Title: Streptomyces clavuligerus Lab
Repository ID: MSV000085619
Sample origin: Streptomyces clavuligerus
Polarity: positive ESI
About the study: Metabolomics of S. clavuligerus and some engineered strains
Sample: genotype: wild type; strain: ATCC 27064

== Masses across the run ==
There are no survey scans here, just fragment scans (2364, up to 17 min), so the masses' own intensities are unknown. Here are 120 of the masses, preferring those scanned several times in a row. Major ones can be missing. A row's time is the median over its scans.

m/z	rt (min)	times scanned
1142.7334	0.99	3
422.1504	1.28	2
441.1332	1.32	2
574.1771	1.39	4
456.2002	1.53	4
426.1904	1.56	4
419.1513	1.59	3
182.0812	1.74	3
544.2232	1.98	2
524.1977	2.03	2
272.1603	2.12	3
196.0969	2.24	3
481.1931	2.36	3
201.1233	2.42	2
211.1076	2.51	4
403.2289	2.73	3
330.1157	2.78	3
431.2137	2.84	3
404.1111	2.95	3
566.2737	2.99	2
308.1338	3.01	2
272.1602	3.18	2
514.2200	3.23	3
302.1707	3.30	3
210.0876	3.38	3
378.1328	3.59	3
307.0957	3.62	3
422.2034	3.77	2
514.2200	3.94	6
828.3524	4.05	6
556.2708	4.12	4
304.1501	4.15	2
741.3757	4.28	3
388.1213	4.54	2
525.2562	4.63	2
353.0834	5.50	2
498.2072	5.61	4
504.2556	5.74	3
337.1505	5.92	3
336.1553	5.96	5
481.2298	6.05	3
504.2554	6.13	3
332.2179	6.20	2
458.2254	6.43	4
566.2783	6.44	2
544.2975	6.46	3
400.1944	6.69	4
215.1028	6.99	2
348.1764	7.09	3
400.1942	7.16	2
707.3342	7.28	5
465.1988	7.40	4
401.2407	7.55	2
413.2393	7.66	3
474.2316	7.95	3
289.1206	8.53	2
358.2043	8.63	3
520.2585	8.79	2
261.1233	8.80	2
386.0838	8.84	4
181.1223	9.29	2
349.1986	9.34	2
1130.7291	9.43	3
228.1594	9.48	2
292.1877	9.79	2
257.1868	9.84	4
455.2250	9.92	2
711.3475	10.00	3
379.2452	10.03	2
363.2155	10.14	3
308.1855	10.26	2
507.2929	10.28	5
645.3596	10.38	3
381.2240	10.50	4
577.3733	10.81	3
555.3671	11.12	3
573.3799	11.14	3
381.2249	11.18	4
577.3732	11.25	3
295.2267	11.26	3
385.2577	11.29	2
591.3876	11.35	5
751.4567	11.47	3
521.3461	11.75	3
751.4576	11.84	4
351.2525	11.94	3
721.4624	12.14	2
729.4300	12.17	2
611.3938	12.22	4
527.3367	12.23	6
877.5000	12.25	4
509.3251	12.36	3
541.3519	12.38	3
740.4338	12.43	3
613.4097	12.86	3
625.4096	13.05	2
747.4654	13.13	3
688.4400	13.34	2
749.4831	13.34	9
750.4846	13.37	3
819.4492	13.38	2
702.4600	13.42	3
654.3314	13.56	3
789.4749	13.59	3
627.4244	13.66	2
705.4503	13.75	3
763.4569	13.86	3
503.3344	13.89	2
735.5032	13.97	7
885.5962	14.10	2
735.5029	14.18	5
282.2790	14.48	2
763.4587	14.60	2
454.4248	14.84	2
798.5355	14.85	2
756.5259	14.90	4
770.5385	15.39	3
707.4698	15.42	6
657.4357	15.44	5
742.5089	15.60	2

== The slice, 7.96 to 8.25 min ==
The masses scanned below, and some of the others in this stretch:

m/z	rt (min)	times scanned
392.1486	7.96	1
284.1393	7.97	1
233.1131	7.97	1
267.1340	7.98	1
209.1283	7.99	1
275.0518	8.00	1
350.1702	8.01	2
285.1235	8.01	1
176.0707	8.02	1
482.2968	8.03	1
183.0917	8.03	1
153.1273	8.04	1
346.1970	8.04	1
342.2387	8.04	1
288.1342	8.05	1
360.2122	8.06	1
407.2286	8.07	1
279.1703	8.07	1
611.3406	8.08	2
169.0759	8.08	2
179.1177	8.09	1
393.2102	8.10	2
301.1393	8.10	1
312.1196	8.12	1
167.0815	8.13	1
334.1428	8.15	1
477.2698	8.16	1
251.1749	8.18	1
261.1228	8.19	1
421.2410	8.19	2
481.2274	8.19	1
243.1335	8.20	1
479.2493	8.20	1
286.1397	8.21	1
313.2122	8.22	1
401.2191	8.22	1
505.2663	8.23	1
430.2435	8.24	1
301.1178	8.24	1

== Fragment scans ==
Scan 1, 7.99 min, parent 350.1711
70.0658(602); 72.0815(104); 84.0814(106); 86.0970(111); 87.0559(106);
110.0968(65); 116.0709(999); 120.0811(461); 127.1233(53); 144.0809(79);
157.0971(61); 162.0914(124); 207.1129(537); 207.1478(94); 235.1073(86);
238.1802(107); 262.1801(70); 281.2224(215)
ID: Likely Ser-Phe-Pro, NC(CO)C(=O)NC(Cc1ccccc1)C(=O)N1CCCC1C(=O)O or a close isomer (C17H23N3O5, [M+H]+). Class: Carboxylic acids and derivatives.
Peak assignments: 70.0658: C4H8N+; 72.0815: C4H10N+; 84.0814: C5H10N+; 86.0970: C5H12N+; 87.0559: C3H7N2O+; 110.0968: C7H12N+; 116.0709: C5H10NO2+; 120.0811: C8H10N+; 127.1233: C7H15N2+; 144.0809: C10H10N+; 157.0971: C7H13N2O2+ (C10H11NO3 lost); 162.0914: C10H12NO+ (C7H12N2O4 lost); 207.1129: C11H15N2O2+ (C6H9NO3 lost); 235.1073: C12H15N2O3+ (C5H9NO2 lost); 238.1802: C14H24NO2+ (C3N2O3 lost); 262.1801: C16H24NO2+ (CN2O3 lost)

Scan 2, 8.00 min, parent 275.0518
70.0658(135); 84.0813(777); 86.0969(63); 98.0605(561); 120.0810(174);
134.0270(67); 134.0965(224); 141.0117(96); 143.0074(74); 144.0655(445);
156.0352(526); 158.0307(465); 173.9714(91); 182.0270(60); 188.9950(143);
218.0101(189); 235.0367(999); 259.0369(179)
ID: By mass alone: 144.0655 C6H10NO3+. No confident formula. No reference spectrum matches.

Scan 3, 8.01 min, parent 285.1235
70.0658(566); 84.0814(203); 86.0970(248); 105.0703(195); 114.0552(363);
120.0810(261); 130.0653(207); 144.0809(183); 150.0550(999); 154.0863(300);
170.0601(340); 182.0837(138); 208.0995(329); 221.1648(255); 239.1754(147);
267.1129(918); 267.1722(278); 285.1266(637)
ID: Precursor loses H2O to 267.1129. By mass alone: 144.0809 C10H10N+, 130.0653 C9H8N+, 120.0810 C8H10N+, 114.0552 C5H8NO2+, 105.0703 C8H9+, 86.0970 C5H12N+. Often a marker: 130.0653 (indole methylene), 120.0810 (phenylalanine immonium), 86.0970 (leucine or isoleucine immonium); isomers are possible. No confident formula. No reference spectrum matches.

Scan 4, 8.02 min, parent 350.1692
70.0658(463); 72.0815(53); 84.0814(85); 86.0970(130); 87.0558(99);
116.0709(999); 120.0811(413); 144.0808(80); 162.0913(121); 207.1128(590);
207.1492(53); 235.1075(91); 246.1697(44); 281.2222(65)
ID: By mass alone: 144.0808 C10H10N+, 120.0811 C8H10N+, 116.0709 C5H10NO2+, 87.0558 C3H7N2O+, 86.0970 C5H12N+. Often a marker: 120.0811 (phenylalanine immonium); isomers are possible. No confident formula. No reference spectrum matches.

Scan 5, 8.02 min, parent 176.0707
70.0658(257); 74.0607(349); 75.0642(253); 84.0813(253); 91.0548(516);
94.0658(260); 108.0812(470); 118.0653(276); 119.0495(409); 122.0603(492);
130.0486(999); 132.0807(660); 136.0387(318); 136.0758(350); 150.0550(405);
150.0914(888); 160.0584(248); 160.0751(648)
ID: Best ion formula, uncertain: C10H10NO2+.
Peak assignments: 91.0548: C7H7+ (C3H3NO2 lost); 94.0658: C6H8N+ (C4H2O2 lost); 118.0653: C8H8N+ (C2H2O2 lost); 119.0495: C8H7O+ (C2H3NO lost); 122.0603: C7H8NO+ (C3H2O lost); 132.0807: C9H10N+ (CO2 lost); 136.0387: C7H6NO2+ (C3H4 lost); 150.0550: C8H8NO2+ (C2H2 lost)

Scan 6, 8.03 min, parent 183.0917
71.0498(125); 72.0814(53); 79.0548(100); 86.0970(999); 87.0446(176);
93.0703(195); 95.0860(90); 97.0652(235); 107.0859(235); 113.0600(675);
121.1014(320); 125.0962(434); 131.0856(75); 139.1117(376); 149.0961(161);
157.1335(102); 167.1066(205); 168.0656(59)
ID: Best ion formula, uncertain: C12H11N2+. The call may need more than this one scan. Much of the strong signal is not assigned to this ion.

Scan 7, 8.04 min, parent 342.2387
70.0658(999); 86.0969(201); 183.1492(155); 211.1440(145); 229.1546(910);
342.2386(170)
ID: Putatively diprotin A (C17H31N3O4, [M+H]+): CCC(C)C(N)C(=O)N1CCCC1C(=O)NC(C(=O)O)C(C)CC Isomers are not excluded. Belongs to Organic acids and derivatives / Carboxylic acids and derivatives.
Peak assignments: 70.0658: C4H8N+; 86.0969: C5H12N+; 183.1492: C10H19N2O+ (C7H13NO3 lost); 211.1440: C11H19N2O2+ (C6H13NO2 lost); 229.1546: C11H21N2O3+ (C6H11NO lost); 342.2386: C17H32N3O4+ (precursor)

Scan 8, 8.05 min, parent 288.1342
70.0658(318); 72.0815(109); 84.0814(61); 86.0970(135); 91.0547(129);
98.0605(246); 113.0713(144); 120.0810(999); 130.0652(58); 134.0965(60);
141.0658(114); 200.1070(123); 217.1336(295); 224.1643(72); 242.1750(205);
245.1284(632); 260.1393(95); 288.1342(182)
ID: Best ion formula, uncertain: C15H18N3O3+.
Peak assignments: 70.0658: C4H8N+; 72.0815: C4H10N+; 84.0814: C5H10N+; 86.0970: C5H12N+; 91.0547: C7H7+ (C8H11N3O3 lost); 98.0605: C5H8NO+ (C10H10N2O2 lost); 113.0713: C5H9N2O+ (C10H9NO2 lost); 120.0810: C8H10N+ (C7H8N2O3 lost); 130.0652: C9H8N+ (C6H10N2O3 lost); 134.0965: C9H12N+ (C6H6N2O3 lost); 141.0658: C6H9N2O2+ (C9H9NO lost); 200.1070: C13H14NO+ (C2H4N2O2 lost); 217.1336: C13H17N2O+ (C2HNO2 lost); 245.1284: C14H17N2O2+ (HNCO lost); 260.1393: C14H18N3O2+ (CO lost); 288.1342: C15H18N3O3+ (precursor)

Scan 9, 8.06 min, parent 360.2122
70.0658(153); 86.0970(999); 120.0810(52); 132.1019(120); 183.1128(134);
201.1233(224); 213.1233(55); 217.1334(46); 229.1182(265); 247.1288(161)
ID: Ion C16H30N3O6+, likely [M+H]+ of C16H29N3O6; structure open.
Peak assignments: 70.0658: C4H8N+; 86.0970: C5H12N+; 120.0810: C8H10N+; 132.1019: C6H14NO2+; 183.1128: C9H15N2O2+ (C7H15NO4 lost); 201.1233: C9H17N2O3+ (C7H13NO3 lost); 213.1233: C10H17N2O3+ (C6H13NO3 lost); 217.1334: C13H17N2O+; 229.1182: C10H17N2O4+ (C6H13NO2 lost); 247.1288: C10H19N2O5+ (C6H11NO lost)
Structure candidates for C16H29N3O6 [M+H]+, most likely first: 0.13 Ile-Asp-Ile, CCC(C)C(N)C(=O)NC(CC(=O)O)C(=O)NC(C(=O)O)C(C)CC; 0.08 Leu-Asp-Ile, CCC(C)C(NC(=O)C(CC(=O)O)NC(=O)C(N)CC(C)C)C(=O)O; 0.06 Ile-Asp-Leu, CCC(C)C(N)C(=O)NC(CC(=O)O)C(=O)NC(CC(C)C)C(=O)O; 0.06 Leu-Asp-Leu, CC(C)CC(N)C(=O)NC(CC(=O)O)C(=O)NC(CC(C)C)C(=O)O; 0.67 something else

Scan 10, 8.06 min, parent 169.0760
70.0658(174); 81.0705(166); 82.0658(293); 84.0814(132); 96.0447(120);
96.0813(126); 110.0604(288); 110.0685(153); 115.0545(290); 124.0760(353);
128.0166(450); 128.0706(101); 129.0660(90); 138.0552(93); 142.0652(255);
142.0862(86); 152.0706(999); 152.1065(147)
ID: Precursor loses HCN to 142.0652. By mass alone: 142.0652 C10H8N+, 115.0545 C9H7+. No confident formula. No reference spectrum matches.

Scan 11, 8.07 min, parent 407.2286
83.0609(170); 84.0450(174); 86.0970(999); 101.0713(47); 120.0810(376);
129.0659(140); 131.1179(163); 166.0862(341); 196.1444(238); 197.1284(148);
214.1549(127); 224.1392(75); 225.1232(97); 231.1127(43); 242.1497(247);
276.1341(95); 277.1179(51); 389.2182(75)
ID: Tentatively Gln-Leu-Phe, CC(C)CC(NC(=O)C(N)CCC(N)=O)C(=O)NC(Cc1ccccc1)C(=O)O or a related isomer (C20H30N4O5, [M+H]+). Class: Polypeptides.
Peak assignments: 83.0609: C4H7N2+; 84.0450: C4H6NO+; 86.0970: C5H12N+; 101.0713: C4H9N2O+; 120.0810: C8H10N+; 129.0659: C5H9N2O2+; 131.1179: C6H15N2O+; 166.0862: C9H12NO2+; 196.1444: C10H18N3O+; 197.1284: C10H17N2O2+; 214.1549: C10H20N3O2+ (C10H11NO3 lost); 224.1392: C11H18N3O2+ (C9H13NO3 lost); 225.1232: C11H17N2O3+ (C9H14N2O2 lost); 231.1127: C13H15N2O2+ (C7H16N2O3 lost); 242.1497: C11H20N3O3+ (C9H11NO2 lost); 276.1341: C14H18N3O3+ (C6H13NO2 lost); 277.1179: C14H17N2O4+ (C6H14N2O lost); 389.2182: C20H29N4O4+ (H2O lost)
Structure candidates for C20H30N4O5 [M+H]+, most likely first: 0.22 Gln-Leu-Phe, CC(C)CC(NC(=O)C(N)CCC(N)=O)C(=O)NC(Cc1ccccc1)C(=O)O; 0.07 Gln-Ile-Phe, CCC(C)C(NC(=O)C(N)CCC(N)=O)C(=O)NC(Cc1ccccc1)C(=O)O; 0.71 something else

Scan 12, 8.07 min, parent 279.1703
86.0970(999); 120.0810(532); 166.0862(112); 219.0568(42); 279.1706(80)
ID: Tentatively H-Leu-Phe-OH, CC(C)CC(N)C(=O)NC(Cc1ccccc1)C(=O)O or a related isomer (C15H22N2O3, [M+H]+). Class: Carboxylic acids and derivatives.
Peak assignments: 86.0970: C5H12N+ (C10H11NO3 lost); 120.0810: C8H10N+ (C7H13NO3 lost); 166.0862: C9H12NO2+ (C6H11NO lost); 279.1706: C15H23N2O3+ (precursor)

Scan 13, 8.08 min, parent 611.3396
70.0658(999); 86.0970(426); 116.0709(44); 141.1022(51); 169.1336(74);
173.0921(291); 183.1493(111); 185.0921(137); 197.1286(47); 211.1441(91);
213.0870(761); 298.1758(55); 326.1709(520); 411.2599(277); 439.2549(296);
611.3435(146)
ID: Ion C28H47N6O9+, likely [M+H]+ of C28H46N6O9; structure open. Class: Polypeptides.
Peak assignments: 70.0658: C4H8N+; 86.0970: C5H12N+; 116.0709: C5H10NO2+; 141.1022: C7H13N2O+; 169.1336: C9H17N2O+; 173.0921: C7H13N2O3+; 183.1493: C10H19N2O+; 185.0921: C8H13N2O3+; 197.1286: C10H17N2O2+; 211.1441: C11H19N2O2+; 213.0870: C9H13N2O4+; 298.1758: C14H24N3O4+; 326.1709: C15H24N3O5+; 439.2549: C21H35N4O6+ (C7H12N2O3 lost); 611.3435: C28H47N6O9+ (precursor)

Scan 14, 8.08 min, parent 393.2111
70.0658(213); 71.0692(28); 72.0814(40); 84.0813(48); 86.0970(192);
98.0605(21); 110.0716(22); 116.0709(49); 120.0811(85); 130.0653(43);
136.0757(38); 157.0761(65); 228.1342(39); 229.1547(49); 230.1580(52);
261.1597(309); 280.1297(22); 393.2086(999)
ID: By mass alone: 157.0761 C10H9N2+, 136.0757 C8H10NO+, 130.0653 C9H8N+, 120.0811 C8H10N+, 116.0709 C5H10NO2+, 110.0716 C5H8N3+, 98.0605 C5H8NO+, 86.0970 C5H12N+, 84.0813 C5H10N+. Often a marker: 120.0811 (phenylalanine immonium), 86.0970 (leucine or isoleucine immonium), 84.0813 (lysine or pipecolate immonium); isomers are possible. No confident formula. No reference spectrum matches.

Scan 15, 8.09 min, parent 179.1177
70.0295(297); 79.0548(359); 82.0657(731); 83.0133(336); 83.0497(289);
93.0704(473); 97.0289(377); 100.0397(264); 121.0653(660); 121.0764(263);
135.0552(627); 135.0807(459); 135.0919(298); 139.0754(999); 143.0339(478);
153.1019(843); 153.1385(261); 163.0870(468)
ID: Best ion formula, uncertain: C10H15N2O+.
Peak assignments: 70.0295: C3H4NO+ (C7H11N lost); 79.0548: C6H7+ (C4H8N2O lost); 82.0657: C5H8N+ (C5H7NO lost); 83.0497: C5H7O+ (C5H8N2 lost); 93.0704: C7H9+ (C3H6N2O lost); 121.0653: C8H9O+ (C2H6N2 lost); 121.0764: C7H9N2+ (C3H6O lost); 135.0552: C7H7N2O+ (C3H8 lost); 135.0807: C9H11O+ (CH4N2 lost); 135.0919: C8H11N2+ (C2H4O lost); 153.1019: C8H13N2O+ (C2H2 lost); 163.0870: C9H11N2O+ (CH4 lost)

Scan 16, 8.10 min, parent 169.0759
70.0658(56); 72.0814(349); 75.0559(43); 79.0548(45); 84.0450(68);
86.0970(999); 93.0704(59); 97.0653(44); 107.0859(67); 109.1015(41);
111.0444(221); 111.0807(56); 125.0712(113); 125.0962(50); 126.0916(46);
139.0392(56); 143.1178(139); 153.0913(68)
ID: By mass alone: 93.0704 C7H9+, 86.0970 C5H12N+. Often a marker: 86.0970 (leucine or isoleucine immonium); isomers are possible. No confident formula. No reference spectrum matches.

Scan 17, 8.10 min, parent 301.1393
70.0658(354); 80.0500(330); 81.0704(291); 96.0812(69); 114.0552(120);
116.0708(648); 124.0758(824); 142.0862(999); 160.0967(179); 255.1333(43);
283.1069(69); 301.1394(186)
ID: Ion C13H21N2O6+, likely [M+H]+ of C13H20N2O6; structure open.
Peak assignments: 70.0658: C4H8N+; 80.0500: C5H6N+; 81.0704: C6H9+; 96.0812: C6H10N+; 114.0552: C5H8NO2+ (C8H13NO4 lost); 116.0708: C5H10NO2+ (C8H11NO4 lost); 124.0758: C7H10NO+ (C6H11NO5 lost); 142.0862: C7H12NO2+ (C6H9NO4 lost); 160.0967: C7H14NO3+ (C6H7NO3 lost); 255.1333: C12H19N2O4+ (CH2O2 lost); 301.1394: C13H21N2O6+ (precursor)

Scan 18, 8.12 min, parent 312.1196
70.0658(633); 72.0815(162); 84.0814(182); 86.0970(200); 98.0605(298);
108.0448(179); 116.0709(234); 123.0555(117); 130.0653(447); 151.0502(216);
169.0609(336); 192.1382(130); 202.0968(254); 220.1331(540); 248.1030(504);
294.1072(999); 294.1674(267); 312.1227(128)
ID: Precursor loses CH2O2 + H2O to 248.1030. By mass alone: 169.0609 C7H9N2O3+, 130.0653 C9H8N+, 123.0555 C6H7N2O+, 116.0709 C5H10NO2+, 108.0448 C6H6NO+, 98.0605 C5H8NO+. Often a marker: 130.0653 (indole methylene); isomers are possible. No confident formula. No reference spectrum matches.

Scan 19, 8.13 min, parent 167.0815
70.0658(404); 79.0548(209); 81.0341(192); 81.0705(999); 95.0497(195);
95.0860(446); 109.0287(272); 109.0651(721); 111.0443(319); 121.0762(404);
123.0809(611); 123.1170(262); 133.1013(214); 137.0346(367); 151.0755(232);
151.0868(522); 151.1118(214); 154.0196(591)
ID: Best ion formula, uncertain: C8H11N2O2+.
Peak assignments: 70.0658: C4H8N+ (C4H3NO2 lost); 79.0548: C6H7+ (C2H4N2O2 lost); 81.0341: C5H5O+ (C3H6N2O lost); 81.0705: C6H9+ (C2H2N2O2 lost); 95.0497: C6H7O+ (C2H4N2O lost); 95.0860: C7H11+ (CN2O2 lost); 109.0287: C6H5O2+ (C2H6N2 lost); 109.0651: C7H9O+ (CH2N2O lost); 111.0443: C6H7O2+ (C2H4N2 lost); 121.0762: C7H9N2+ (CH2O2 lost); 137.0346: C6H5N2O2+ (C2H6 lost)

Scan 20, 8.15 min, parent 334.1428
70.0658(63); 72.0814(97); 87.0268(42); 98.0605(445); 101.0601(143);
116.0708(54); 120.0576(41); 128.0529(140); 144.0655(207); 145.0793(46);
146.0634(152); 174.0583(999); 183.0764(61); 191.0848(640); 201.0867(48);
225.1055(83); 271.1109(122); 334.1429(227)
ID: Ion C13H24N3O5S+, likely [M+H]+ of C13H23N3O5S; structure open. Class: Carboxylic acids and derivatives.
Peak assignments: 70.0658: C4H8N+; 72.0814: C4H10N+; 87.0268: C4H7S+; 98.0605: C5H8NO+; 101.0601: C5H9O2+; 116.0708: C5H10NO2+; 128.0529: C6H10NS+; 144.0655: C6H10NO3+ (C7H14N2O2S lost); 145.0793: C6H13N2S+ (C7H11NO5 lost); 146.0634: C6H12NOS+ (C7H12N2O4 lost); 174.0583: C7H12NO2S+ (C6H12N2O3 lost); 183.0764: C8H11N2O3+ (C5H13NO2S lost); 191.0848: C7H15N2O2S+ (C6H9NO3 lost); 201.0867: C8H13N2O4+ (C5H11NOS lost); 225.1055: C11H17N2OS+ (C2H7NO4 lost); 271.1109: C12H19N2O3S+ (CH5NO2 lost); 334.1429: C13H24N3O5S+ (precursor)
Structure candidates for C13H23N3O5S [M+H]+, most likely first: 0.18 CC1(C)SC(CNC(=O)CCCC(N)C(=O)O)NC1C(=O)O (in silico); 0.82 something else

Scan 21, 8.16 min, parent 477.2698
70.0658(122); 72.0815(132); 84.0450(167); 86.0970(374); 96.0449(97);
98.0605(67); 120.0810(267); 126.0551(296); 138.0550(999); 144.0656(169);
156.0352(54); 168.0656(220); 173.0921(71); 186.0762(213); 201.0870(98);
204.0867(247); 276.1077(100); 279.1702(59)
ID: By mass alone: 173.0921 C7H13N2O3+, 168.0656 C8H10NO3+, 144.0656 C6H10NO3+, 138.0550 C7H8NO2+, 126.0551 C6H8NO2+, 120.0810 C8H10N+, 98.0605 C5H8NO+, 96.0449 C5H6NO+, 86.0970 C5H12N+. Often a marker: 120.0810 (phenylalanine immonium), 86.0970 (leucine or isoleucine immonium); isomers are possible. No confident formula. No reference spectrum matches.

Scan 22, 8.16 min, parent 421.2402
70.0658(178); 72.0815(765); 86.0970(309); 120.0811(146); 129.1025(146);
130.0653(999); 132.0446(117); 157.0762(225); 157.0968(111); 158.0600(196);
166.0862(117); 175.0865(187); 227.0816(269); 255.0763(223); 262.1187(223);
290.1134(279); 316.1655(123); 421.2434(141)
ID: By mass alone: 157.0762 C10H9N2+, 130.0653 C9H8N+, 129.1025 C6H13N2O+, 120.0811 C8H10N+, 86.0970 C5H12N+. Often a marker: 130.0653 (indole methylene), 86.0970 (leucine or isoleucine immonium); isomers are possible. No confident formula. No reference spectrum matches.

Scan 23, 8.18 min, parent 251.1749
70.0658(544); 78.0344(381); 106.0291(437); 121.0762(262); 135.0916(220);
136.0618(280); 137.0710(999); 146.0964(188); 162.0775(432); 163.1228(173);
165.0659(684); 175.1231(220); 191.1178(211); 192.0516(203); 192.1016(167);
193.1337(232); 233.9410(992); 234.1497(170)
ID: Precursor loses NH3 to 234.1497, C3H9N to 192.1016. By mass alone: 163.1228 C10H15N2+, 146.0964 C10H12N+, 137.0710 C7H9N2O+, 135.0916 C8H11N2+, 121.0762 C7H9N2+. No confident formula. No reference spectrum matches.

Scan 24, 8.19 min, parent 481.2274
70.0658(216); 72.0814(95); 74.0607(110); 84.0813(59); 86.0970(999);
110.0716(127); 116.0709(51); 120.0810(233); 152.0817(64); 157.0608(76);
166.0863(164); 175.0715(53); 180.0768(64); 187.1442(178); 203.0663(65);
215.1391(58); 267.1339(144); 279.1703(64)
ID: Ion C22H33N4O8+, likely [M+H]+ of C22H32N4O8; structure open. Class: Polypeptides.
Peak assignments: 70.0658: C4H8N+; 72.0814: C4H10N+; 74.0607: C3H8NO+; 84.0813: C5H10N+; 86.0970: C5H12N+; 110.0716: C5H8N3+; 116.0709: C5H10NO2+; 120.0810: C8H10N+; 152.0817: C7H10N3O+; 157.0608: C6H9N2O3+; 166.0863: C9H12NO2+; 175.0715: C6H11N2O4+; 180.0768: C8H10N3O2+; 187.1442: C9H19N2O2+; 203.0663: C7H11N2O5+; 215.1391: C10H19N2O3+; 267.1339: C13H19N2O4+; 279.1703: C15H23N2O3+

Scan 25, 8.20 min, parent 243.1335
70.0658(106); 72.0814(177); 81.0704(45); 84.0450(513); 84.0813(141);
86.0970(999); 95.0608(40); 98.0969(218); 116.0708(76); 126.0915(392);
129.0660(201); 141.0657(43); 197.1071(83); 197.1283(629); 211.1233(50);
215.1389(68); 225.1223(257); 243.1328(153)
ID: The ion is C11H19N2O4+.
Peak assignments: 70.0658: C4H8N+ (C7H11NO4 lost); 72.0814: C4H10N+ (C7H9NO4 lost); 81.0704: C6H9+ (C5H10N2O4 lost); 84.0450: C4H6NO+ (C7H13NO3 lost); 84.0813: C5H10N+ (C6H9NO4 lost); 86.0970: C5H12N+ (C6H7NO4 lost); 95.0608: C5H7N2+ (C6H12O4 lost); 98.0969: C6H12N+ (C5H7NO4 lost); 116.0708: C5H10NO2+ (C6H9NO2 lost); 126.0915: C7H12NO+ (C4H7NO3 lost); 129.0660: C5H9N2O2+ (C6H10O2 lost); 141.0657: C6H9N2O2+ (C5H10O2 lost); 197.1283: C10H17N2O2+ (CH2O2 lost); 215.1389: C10H19N2O3+ (CO lost); 243.1328: C11H19N2O4+ (precursor)

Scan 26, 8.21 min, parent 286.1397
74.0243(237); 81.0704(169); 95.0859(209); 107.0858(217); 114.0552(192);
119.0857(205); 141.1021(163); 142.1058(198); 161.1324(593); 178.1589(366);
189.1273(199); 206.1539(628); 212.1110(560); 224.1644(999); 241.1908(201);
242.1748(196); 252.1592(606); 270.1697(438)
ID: Best ion formula, uncertain: C12H20N3O5+. The call may need more than this one scan. Much of the strong signal is not assigned to this ion.

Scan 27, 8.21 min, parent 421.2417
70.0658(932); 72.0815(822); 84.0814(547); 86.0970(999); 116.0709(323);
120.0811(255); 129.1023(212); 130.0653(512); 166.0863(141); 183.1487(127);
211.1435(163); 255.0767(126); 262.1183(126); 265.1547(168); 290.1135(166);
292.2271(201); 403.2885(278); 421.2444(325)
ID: By mass alone: 130.0653 C9H8N+, 129.1023 C6H13N2O+, 120.0811 C8H10N+, 116.0709 C5H10NO2+, 86.0970 C5H12N+, 84.0814 C5H10N+. Often a marker: 130.0653 (indole methylene), 120.0811 (phenylalanine immonium), 86.0970 (leucine or isoleucine immonium); isomers are possible. No confident formula. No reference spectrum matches.

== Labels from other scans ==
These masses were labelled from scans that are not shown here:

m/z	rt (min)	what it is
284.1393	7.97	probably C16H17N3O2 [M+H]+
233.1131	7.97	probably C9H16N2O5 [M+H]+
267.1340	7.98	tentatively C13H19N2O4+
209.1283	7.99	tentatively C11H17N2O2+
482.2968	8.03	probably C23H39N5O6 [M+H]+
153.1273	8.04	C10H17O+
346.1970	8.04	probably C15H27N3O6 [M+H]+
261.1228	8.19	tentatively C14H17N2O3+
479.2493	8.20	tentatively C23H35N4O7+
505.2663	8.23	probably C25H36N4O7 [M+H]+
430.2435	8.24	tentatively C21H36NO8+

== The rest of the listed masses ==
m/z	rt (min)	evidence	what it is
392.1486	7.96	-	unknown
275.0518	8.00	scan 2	unknown
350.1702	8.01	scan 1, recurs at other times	likely Ser-Phe-Pro or an isomer, C17H23N3O5 [M+H]+ (perhaps background, or a peak's tail)
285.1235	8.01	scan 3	unknown
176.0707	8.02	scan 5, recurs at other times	tentatively C10H10NO2+ (perhaps background, or a peak's tail)
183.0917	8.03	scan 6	tentatively C12H11N2+ (the spectrum may be mixed)
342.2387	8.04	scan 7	putatively diprotin A or an isomer, C17H31N3O4 [M+H]+
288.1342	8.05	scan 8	tentatively C15H18N3O3+
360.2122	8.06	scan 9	probably C16H29N3O6 [M+H]+
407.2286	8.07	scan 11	tentatively Gln-Leu-Phe or an isomer, C20H30N4O5 [M+H]+
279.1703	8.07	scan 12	tentatively H-Leu-Phe-OH or an isomer, C15H22N2O3 [M+H]+
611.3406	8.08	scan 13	probably C28H46N6O9 [M+H]+
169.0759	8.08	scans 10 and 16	unknown
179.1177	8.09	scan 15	tentatively C10H15N2O+
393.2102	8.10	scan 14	unknown
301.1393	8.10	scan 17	probably C13H20N2O6 [M+H]+
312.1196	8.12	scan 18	unknown
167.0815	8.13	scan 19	tentatively C8H11N2O2+
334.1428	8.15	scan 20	probably C13H23N3O5S [M+H]+
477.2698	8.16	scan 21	unknown
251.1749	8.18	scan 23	unknown
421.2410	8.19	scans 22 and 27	unknown
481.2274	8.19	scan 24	probably C22H32N4O8 [M+H]+
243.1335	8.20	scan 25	C11H19N2O4+
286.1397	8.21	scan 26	tentatively C12H20N3O5+ (the spectrum may be mixed)
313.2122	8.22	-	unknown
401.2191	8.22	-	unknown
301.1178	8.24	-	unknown